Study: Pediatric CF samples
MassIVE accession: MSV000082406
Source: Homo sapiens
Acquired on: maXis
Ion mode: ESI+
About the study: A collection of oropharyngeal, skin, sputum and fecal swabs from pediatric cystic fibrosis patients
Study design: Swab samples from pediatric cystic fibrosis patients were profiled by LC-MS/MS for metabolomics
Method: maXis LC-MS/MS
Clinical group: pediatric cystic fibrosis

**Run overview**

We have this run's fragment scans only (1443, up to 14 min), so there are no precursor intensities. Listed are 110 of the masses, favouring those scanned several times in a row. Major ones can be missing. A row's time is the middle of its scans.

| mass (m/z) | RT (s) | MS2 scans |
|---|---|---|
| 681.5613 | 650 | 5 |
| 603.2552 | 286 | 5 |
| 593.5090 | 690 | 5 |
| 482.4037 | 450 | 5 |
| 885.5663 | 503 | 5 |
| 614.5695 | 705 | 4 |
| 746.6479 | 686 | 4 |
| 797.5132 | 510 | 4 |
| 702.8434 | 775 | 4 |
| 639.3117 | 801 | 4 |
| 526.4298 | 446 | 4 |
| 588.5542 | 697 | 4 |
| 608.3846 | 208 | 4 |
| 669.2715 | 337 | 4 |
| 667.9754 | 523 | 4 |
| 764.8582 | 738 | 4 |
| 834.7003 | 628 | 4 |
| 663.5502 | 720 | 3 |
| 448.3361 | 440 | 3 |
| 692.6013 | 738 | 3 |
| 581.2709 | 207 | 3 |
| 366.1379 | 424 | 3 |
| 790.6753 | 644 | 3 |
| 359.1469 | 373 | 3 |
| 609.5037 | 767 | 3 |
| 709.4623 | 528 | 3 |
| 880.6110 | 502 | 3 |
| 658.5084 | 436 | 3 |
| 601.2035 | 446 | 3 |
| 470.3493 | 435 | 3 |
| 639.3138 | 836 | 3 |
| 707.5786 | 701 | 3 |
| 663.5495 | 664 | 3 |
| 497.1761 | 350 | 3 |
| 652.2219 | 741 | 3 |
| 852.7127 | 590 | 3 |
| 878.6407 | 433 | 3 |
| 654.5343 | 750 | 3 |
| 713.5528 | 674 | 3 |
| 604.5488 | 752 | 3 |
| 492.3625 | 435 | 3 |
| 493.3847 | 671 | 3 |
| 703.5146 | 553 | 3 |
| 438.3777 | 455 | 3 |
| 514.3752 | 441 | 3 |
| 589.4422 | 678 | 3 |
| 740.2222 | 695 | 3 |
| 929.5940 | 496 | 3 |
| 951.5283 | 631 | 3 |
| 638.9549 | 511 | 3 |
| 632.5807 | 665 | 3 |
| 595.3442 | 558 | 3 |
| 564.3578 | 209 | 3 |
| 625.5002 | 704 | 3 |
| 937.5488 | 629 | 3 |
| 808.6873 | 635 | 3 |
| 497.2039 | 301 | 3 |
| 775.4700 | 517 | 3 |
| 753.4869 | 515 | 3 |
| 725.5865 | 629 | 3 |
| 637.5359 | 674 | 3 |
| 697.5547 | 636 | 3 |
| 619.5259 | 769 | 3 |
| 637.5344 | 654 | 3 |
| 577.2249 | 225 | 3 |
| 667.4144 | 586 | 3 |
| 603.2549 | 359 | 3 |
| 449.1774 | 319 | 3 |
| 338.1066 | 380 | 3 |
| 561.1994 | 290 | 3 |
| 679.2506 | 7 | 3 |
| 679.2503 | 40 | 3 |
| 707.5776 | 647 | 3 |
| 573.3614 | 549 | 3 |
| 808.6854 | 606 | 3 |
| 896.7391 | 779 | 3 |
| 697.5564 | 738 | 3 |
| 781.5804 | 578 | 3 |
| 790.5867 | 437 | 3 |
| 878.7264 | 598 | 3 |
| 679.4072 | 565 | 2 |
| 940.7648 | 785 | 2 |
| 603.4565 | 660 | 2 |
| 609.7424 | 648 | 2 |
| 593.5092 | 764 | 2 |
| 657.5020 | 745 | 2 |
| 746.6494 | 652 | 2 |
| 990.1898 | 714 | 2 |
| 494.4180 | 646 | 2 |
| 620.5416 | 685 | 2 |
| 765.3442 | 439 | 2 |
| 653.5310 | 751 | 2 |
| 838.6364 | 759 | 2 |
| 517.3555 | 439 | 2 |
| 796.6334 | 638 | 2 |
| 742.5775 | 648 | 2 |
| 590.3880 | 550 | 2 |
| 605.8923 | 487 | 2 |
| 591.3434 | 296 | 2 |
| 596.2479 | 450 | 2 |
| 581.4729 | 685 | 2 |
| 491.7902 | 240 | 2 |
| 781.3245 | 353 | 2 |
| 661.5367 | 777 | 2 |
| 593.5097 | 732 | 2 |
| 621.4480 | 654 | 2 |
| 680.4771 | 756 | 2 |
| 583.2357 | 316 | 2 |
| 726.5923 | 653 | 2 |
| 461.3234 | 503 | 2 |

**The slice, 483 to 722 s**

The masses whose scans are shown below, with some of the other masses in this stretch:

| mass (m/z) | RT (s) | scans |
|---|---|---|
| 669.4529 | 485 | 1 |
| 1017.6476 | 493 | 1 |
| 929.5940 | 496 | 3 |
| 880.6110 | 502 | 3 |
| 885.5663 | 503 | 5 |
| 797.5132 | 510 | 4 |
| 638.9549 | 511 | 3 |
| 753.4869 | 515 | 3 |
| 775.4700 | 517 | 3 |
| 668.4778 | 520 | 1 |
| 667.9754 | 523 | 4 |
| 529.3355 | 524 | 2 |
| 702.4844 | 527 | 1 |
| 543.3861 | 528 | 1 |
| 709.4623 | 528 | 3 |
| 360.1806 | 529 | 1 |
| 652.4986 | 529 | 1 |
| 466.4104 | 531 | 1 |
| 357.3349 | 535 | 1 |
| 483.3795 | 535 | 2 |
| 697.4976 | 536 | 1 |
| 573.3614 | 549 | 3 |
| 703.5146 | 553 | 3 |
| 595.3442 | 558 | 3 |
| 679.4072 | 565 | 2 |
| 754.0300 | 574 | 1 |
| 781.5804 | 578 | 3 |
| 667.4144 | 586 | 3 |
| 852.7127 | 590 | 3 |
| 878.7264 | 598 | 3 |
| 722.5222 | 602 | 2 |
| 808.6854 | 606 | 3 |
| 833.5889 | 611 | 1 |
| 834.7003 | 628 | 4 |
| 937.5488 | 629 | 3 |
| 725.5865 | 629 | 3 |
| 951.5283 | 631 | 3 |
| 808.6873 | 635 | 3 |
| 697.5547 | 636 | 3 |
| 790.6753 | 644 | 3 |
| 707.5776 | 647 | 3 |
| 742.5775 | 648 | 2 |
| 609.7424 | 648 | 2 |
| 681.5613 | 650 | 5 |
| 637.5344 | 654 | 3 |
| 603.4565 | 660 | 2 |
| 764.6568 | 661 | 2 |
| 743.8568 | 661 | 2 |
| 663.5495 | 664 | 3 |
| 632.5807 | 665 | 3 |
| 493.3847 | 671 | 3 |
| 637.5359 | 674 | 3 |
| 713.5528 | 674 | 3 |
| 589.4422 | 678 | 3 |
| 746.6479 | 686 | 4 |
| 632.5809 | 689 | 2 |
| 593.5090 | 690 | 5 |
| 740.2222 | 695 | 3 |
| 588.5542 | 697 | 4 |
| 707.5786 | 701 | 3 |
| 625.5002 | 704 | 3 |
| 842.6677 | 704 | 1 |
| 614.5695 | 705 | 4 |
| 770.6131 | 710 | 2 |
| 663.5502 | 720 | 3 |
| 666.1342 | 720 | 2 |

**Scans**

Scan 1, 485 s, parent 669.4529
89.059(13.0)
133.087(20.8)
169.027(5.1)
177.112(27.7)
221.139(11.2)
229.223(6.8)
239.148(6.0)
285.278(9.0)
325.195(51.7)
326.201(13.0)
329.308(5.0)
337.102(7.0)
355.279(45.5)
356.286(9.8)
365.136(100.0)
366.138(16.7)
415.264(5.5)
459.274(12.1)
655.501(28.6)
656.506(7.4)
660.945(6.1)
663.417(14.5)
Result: Fragments with one fitting formula: 89.059 C4H9O2+. Ranked ion formulas (unconfirmed): C35H66NaO10+ 0.11.

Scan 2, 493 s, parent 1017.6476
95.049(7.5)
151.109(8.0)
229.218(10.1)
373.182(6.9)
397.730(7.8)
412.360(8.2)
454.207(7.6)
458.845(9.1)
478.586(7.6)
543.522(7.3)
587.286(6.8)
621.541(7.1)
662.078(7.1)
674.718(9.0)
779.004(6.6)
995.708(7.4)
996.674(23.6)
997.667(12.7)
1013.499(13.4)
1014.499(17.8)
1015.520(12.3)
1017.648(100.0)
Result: Fragments with one fitting formula: 95.049 C6H7O+.

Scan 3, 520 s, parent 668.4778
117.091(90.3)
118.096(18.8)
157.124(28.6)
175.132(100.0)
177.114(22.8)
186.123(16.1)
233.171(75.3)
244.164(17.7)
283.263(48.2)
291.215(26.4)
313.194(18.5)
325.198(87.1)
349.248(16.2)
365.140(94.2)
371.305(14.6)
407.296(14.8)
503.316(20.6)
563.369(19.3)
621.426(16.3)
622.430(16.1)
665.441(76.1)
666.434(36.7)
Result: Fragments with one fitting formula: 117.091 C6H13O2+.

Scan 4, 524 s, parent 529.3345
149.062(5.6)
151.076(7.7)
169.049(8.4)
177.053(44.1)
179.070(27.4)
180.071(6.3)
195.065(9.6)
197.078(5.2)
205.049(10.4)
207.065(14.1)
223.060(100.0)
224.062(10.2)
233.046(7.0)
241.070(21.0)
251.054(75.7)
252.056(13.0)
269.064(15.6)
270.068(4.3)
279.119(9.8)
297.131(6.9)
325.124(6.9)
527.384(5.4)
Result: Tentative composition C28H49O9+. This ion alone may not settle the call. Estimated probability 0.84.

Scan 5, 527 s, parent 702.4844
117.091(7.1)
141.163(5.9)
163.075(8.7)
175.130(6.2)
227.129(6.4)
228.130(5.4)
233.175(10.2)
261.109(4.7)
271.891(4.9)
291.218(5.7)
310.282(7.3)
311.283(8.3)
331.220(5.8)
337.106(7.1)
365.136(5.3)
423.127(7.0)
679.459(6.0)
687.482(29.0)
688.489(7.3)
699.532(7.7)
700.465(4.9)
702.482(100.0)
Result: Fragments with one fitting formula: 141.163 C10H21+, 117.091 C6H13O2+.

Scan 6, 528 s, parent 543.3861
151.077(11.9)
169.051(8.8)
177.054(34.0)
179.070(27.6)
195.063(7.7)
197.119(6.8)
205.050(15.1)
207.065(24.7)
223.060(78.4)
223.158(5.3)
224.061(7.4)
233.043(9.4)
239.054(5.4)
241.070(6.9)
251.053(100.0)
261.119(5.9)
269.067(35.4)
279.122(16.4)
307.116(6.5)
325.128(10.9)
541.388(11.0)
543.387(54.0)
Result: Tentative composition C28H56NaO8+. This ion alone may not settle the call.

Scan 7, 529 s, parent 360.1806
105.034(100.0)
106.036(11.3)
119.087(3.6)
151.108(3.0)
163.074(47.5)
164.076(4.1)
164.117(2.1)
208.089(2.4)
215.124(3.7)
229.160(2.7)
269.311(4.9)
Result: Tentative composition C20H26NO5+. Estimated probability 0.63.
Candidates for C20H22O5 [M+NH4]+, with the chance of each: Di(propylene glycol) dibenzoate, CC(COCC(C)OC(=O)c1ccccc1)OC(=O)c1ccccc1: 0.29 | 2-(2-benzoyloxypropoxy)propyl benzoate, CC(COC(=O)c1ccccc1)OCC(C)OC(=O)c1ccccc1: 0.19 | 2-(1-benzoyloxypropan-2-yloxy)propyl benzoate, CC(COC(=O)c1ccccc1)OC(C)COC(=O)c1ccccc1: 0.06 | 3-(3-benzoyloxypropoxy)propyl benzoate, O=C(OCCCOCCCOC(=O)c1ccccc1)c1ccccc1: 0.04 | other: 0.42

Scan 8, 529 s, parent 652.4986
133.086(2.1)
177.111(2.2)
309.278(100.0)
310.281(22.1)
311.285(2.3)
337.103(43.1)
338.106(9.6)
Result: [M+NH4]+ of C34H66O10; a weak lead is CCCCCCCCC=CCCCCCCCC(=O)OCCOCCOCCOCCOCCOCCOCCOCCO or something close to it. Estimated probability 0.59.

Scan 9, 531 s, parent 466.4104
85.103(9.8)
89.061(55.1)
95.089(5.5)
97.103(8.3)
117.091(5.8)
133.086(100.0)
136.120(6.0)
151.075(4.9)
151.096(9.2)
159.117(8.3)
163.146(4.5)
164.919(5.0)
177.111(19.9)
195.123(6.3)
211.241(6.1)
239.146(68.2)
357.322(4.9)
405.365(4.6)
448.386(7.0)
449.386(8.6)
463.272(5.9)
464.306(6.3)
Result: Fragments with one fitting formula: 159.117 C12H15+, 133.086 C6H13O3+, 117.091 C6H13O2+. Possible markers: 133.086 (polyethylene glycol unit).

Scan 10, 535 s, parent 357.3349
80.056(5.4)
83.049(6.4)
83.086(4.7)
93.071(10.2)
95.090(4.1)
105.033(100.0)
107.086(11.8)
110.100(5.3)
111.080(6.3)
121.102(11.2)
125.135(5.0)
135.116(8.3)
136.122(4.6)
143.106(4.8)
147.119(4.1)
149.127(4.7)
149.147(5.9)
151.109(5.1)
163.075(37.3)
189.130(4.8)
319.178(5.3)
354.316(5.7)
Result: Tentative composition C22H45O3+.

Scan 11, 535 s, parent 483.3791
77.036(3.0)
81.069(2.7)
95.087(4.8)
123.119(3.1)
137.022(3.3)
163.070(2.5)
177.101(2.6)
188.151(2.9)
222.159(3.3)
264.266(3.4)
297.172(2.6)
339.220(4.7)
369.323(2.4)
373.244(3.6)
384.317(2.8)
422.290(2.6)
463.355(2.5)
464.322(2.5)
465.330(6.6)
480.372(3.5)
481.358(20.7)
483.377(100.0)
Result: Tentative composition C30H52NaO3+. A better scan would help confirm this.

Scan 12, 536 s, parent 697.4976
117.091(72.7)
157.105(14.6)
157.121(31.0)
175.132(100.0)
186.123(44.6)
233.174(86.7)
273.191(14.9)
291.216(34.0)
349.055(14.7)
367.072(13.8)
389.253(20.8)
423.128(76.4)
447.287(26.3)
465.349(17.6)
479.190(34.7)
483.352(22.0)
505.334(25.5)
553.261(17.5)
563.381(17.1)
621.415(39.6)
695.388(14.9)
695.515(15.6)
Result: Fragments with one fitting formula: 117.091 C6H13O2+.

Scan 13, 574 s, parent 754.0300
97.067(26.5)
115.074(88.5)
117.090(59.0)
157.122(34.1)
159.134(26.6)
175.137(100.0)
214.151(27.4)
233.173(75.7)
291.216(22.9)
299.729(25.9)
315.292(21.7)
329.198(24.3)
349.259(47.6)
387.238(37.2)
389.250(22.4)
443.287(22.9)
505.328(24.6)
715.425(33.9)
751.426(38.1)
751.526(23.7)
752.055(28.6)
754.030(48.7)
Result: Fragments with one fitting formula: 157.122 C9H17O2+.

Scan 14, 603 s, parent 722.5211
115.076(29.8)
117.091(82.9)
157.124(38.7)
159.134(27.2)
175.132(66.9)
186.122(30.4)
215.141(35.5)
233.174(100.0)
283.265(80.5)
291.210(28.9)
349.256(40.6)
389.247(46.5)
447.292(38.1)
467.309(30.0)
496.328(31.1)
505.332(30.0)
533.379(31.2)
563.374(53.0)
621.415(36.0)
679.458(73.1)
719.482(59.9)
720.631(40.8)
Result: Fragments with one fitting formula: 117.091 C6H13O2+.

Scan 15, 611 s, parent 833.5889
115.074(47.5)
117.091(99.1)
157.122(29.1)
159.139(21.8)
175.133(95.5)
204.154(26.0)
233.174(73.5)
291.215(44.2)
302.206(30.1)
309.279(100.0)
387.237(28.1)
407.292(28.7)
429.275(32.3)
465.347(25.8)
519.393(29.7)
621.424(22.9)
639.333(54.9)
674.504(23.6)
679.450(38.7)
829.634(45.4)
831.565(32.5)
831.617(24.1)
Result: Fragments with one fitting formula: 117.091 C6H13O2+.

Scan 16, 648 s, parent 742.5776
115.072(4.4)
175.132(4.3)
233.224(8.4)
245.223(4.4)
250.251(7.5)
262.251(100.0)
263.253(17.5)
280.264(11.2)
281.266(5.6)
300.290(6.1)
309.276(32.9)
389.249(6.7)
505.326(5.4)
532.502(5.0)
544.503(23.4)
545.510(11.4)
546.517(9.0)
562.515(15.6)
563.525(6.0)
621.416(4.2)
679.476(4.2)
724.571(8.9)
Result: C42H80NO9+; most likely C42H79NO9 as [M+H]+. No structure assigned. Estimated probability 0.95.

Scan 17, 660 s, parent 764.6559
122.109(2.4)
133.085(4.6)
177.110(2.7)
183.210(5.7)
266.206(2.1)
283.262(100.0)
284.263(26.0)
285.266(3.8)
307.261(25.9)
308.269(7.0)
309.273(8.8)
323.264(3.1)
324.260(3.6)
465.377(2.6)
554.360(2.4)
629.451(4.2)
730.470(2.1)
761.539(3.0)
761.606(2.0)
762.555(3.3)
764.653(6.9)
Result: Assigned ions: 307.261 C20H35O2+, 283.262 C18H35O2+, 183.210 C13H27+. Tentative composition C43H90NO9+. Estimated probability 0.66.
Candidates for C43H86O9 [M+NH4]+, with the chance of each: CCCCCCCCCCCCCCCC(=O)OCCOCCOCCOCCOCCOCCOCCOCCCCCCCCCCCCC: 0.48 | other: 0.52

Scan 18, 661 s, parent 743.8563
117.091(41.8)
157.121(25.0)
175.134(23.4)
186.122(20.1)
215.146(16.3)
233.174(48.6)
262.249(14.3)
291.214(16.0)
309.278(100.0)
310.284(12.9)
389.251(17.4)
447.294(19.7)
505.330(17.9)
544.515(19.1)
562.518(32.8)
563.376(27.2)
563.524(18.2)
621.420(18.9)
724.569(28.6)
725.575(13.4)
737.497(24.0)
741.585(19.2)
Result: Fragments with one fitting formula: 117.091 C6H13O2+.

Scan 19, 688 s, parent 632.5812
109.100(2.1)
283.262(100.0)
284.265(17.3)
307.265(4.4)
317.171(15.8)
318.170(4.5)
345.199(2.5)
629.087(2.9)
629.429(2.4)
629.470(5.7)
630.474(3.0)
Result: C37H78NO6+; most likely C37H74O6 as [M+NH4]+. No structure assigned. Estimated probability 0.96.
Candidates for C37H74O6 [M+NH4]+, with the chance of each: CCCCCCCCCCCCCCCC(=O)OCCOCCOCCOCCOCCCCCCCCCCCCC: 0.50 | other: 0.50

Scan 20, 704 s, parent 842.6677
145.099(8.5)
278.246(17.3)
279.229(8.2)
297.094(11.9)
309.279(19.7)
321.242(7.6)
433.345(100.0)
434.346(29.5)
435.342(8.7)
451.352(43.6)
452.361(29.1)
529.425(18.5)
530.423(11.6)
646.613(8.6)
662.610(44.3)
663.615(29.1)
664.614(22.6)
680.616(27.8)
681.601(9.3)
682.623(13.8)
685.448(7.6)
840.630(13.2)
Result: Mass differences fit C6H10O5 to 680.616. Tentative composition C48H92NO10+. Estimated probability 0.64.

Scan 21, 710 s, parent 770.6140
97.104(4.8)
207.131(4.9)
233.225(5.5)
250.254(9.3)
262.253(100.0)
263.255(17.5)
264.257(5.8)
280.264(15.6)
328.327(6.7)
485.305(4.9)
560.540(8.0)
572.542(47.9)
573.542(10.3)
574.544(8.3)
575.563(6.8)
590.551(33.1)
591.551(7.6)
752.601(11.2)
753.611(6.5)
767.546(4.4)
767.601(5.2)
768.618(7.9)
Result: Assigned ions: 752.601 C44H82NO8+, 590.551 C38H72NO3+, 573.542 C35H73O5+, 572.542 C38H70NO2+, 280.264 C18H34NO+, 262.253 C18H32N+. Lipid HexCer 38:2;O3 (C44H83NO9, [M+H]+); chains and positions are not fixed. Estimated probability 0.96.

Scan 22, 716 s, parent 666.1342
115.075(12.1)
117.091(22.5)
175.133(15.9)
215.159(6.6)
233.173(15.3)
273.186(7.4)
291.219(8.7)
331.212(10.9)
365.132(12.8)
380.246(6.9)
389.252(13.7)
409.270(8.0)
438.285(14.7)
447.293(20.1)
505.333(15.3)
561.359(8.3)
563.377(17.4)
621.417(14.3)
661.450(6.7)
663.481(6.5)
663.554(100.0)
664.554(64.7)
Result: Fragments with one fitting formula: 117.091 C6H13O2+, 115.075 C6H11O2+.

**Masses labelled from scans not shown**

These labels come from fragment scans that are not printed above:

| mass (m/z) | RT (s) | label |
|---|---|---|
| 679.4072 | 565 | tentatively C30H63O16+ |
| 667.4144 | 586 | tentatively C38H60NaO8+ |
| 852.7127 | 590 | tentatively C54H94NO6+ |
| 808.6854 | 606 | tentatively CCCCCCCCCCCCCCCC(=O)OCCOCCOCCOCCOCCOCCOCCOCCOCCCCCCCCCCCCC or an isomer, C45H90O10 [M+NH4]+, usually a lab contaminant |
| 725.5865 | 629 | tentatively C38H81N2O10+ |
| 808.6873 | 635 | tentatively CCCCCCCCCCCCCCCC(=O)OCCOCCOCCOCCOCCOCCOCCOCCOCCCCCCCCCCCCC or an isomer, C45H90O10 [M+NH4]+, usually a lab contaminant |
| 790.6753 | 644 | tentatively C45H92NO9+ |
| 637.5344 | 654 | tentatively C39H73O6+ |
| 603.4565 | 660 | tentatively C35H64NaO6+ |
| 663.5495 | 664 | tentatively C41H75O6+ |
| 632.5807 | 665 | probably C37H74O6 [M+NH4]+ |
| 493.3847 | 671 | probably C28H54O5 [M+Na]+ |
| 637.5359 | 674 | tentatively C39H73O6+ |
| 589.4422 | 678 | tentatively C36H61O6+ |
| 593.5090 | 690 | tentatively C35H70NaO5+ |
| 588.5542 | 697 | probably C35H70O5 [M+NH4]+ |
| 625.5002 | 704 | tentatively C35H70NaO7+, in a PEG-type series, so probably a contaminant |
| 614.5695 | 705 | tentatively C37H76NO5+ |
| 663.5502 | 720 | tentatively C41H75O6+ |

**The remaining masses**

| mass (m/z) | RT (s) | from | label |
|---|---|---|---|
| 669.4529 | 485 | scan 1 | unknown |
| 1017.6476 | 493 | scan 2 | unknown |
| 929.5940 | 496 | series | likely a PEG-type polymer or detergent, in a series with steps of C2H4O |
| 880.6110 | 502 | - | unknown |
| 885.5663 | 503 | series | likely a PEG-type polymer or detergent, in a series with steps of C2H4O |
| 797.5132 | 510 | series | likely a PEG-type polymer or detergent, in a series with steps of C2H4O |
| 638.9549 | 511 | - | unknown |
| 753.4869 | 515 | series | likely a PEG-type polymer or detergent, in a series with steps of C2H4O |
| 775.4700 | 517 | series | likely a PEG-type polymer or detergent, in a series with steps of C2H4O |
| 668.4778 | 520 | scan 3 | unknown |
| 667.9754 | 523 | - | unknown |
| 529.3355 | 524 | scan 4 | tentatively C28H49O9+ |
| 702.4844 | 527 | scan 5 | unknown |
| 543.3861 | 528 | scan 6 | tentatively C28H56NaO8+ |
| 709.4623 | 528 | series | likely a PEG-type polymer or detergent, in a series with steps of C2H4O |
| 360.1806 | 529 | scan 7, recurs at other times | tentatively C20H26NO5+ (perhaps background, or a peak's tail) |
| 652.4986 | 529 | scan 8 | tentatively CCCCCCCCC=CCCCCCCCC(=O)OCCOCCOCCOCCOCCOCCOCCOCCO or an isomer, C34H66O10 [M+NH4]+, usually a lab contaminant |
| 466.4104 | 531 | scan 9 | unknown |
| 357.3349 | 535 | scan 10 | tentatively C22H45O3+ |
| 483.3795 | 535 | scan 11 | tentatively C30H52NaO3+ |
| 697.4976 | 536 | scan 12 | unknown |
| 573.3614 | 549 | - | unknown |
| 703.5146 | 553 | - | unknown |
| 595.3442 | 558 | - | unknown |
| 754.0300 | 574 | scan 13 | unknown |
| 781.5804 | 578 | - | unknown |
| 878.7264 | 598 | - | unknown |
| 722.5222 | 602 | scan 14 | unknown |
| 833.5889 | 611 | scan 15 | unknown |
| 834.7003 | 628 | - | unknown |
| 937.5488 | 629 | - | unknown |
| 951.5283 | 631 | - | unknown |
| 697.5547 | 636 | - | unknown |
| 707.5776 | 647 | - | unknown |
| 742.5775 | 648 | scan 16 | probably C42H79NO9 [M+H]+ |
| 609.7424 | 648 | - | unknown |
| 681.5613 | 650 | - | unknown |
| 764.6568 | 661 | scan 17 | tentatively C43H90NO9+ |
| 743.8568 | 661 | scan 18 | unknown |
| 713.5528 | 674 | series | likely a PEG-type polymer or detergent, in a series with steps of C2H4O |
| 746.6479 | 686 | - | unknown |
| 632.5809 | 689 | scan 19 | probably C37H74O6 [M+NH4]+ |
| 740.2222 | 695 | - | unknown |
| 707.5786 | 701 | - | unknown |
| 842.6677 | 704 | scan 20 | tentatively C48H92NO10+ |
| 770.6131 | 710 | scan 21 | HexCer 38:2;O3, C44H83NO9 [M+H]+ |
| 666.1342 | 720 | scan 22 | unknown |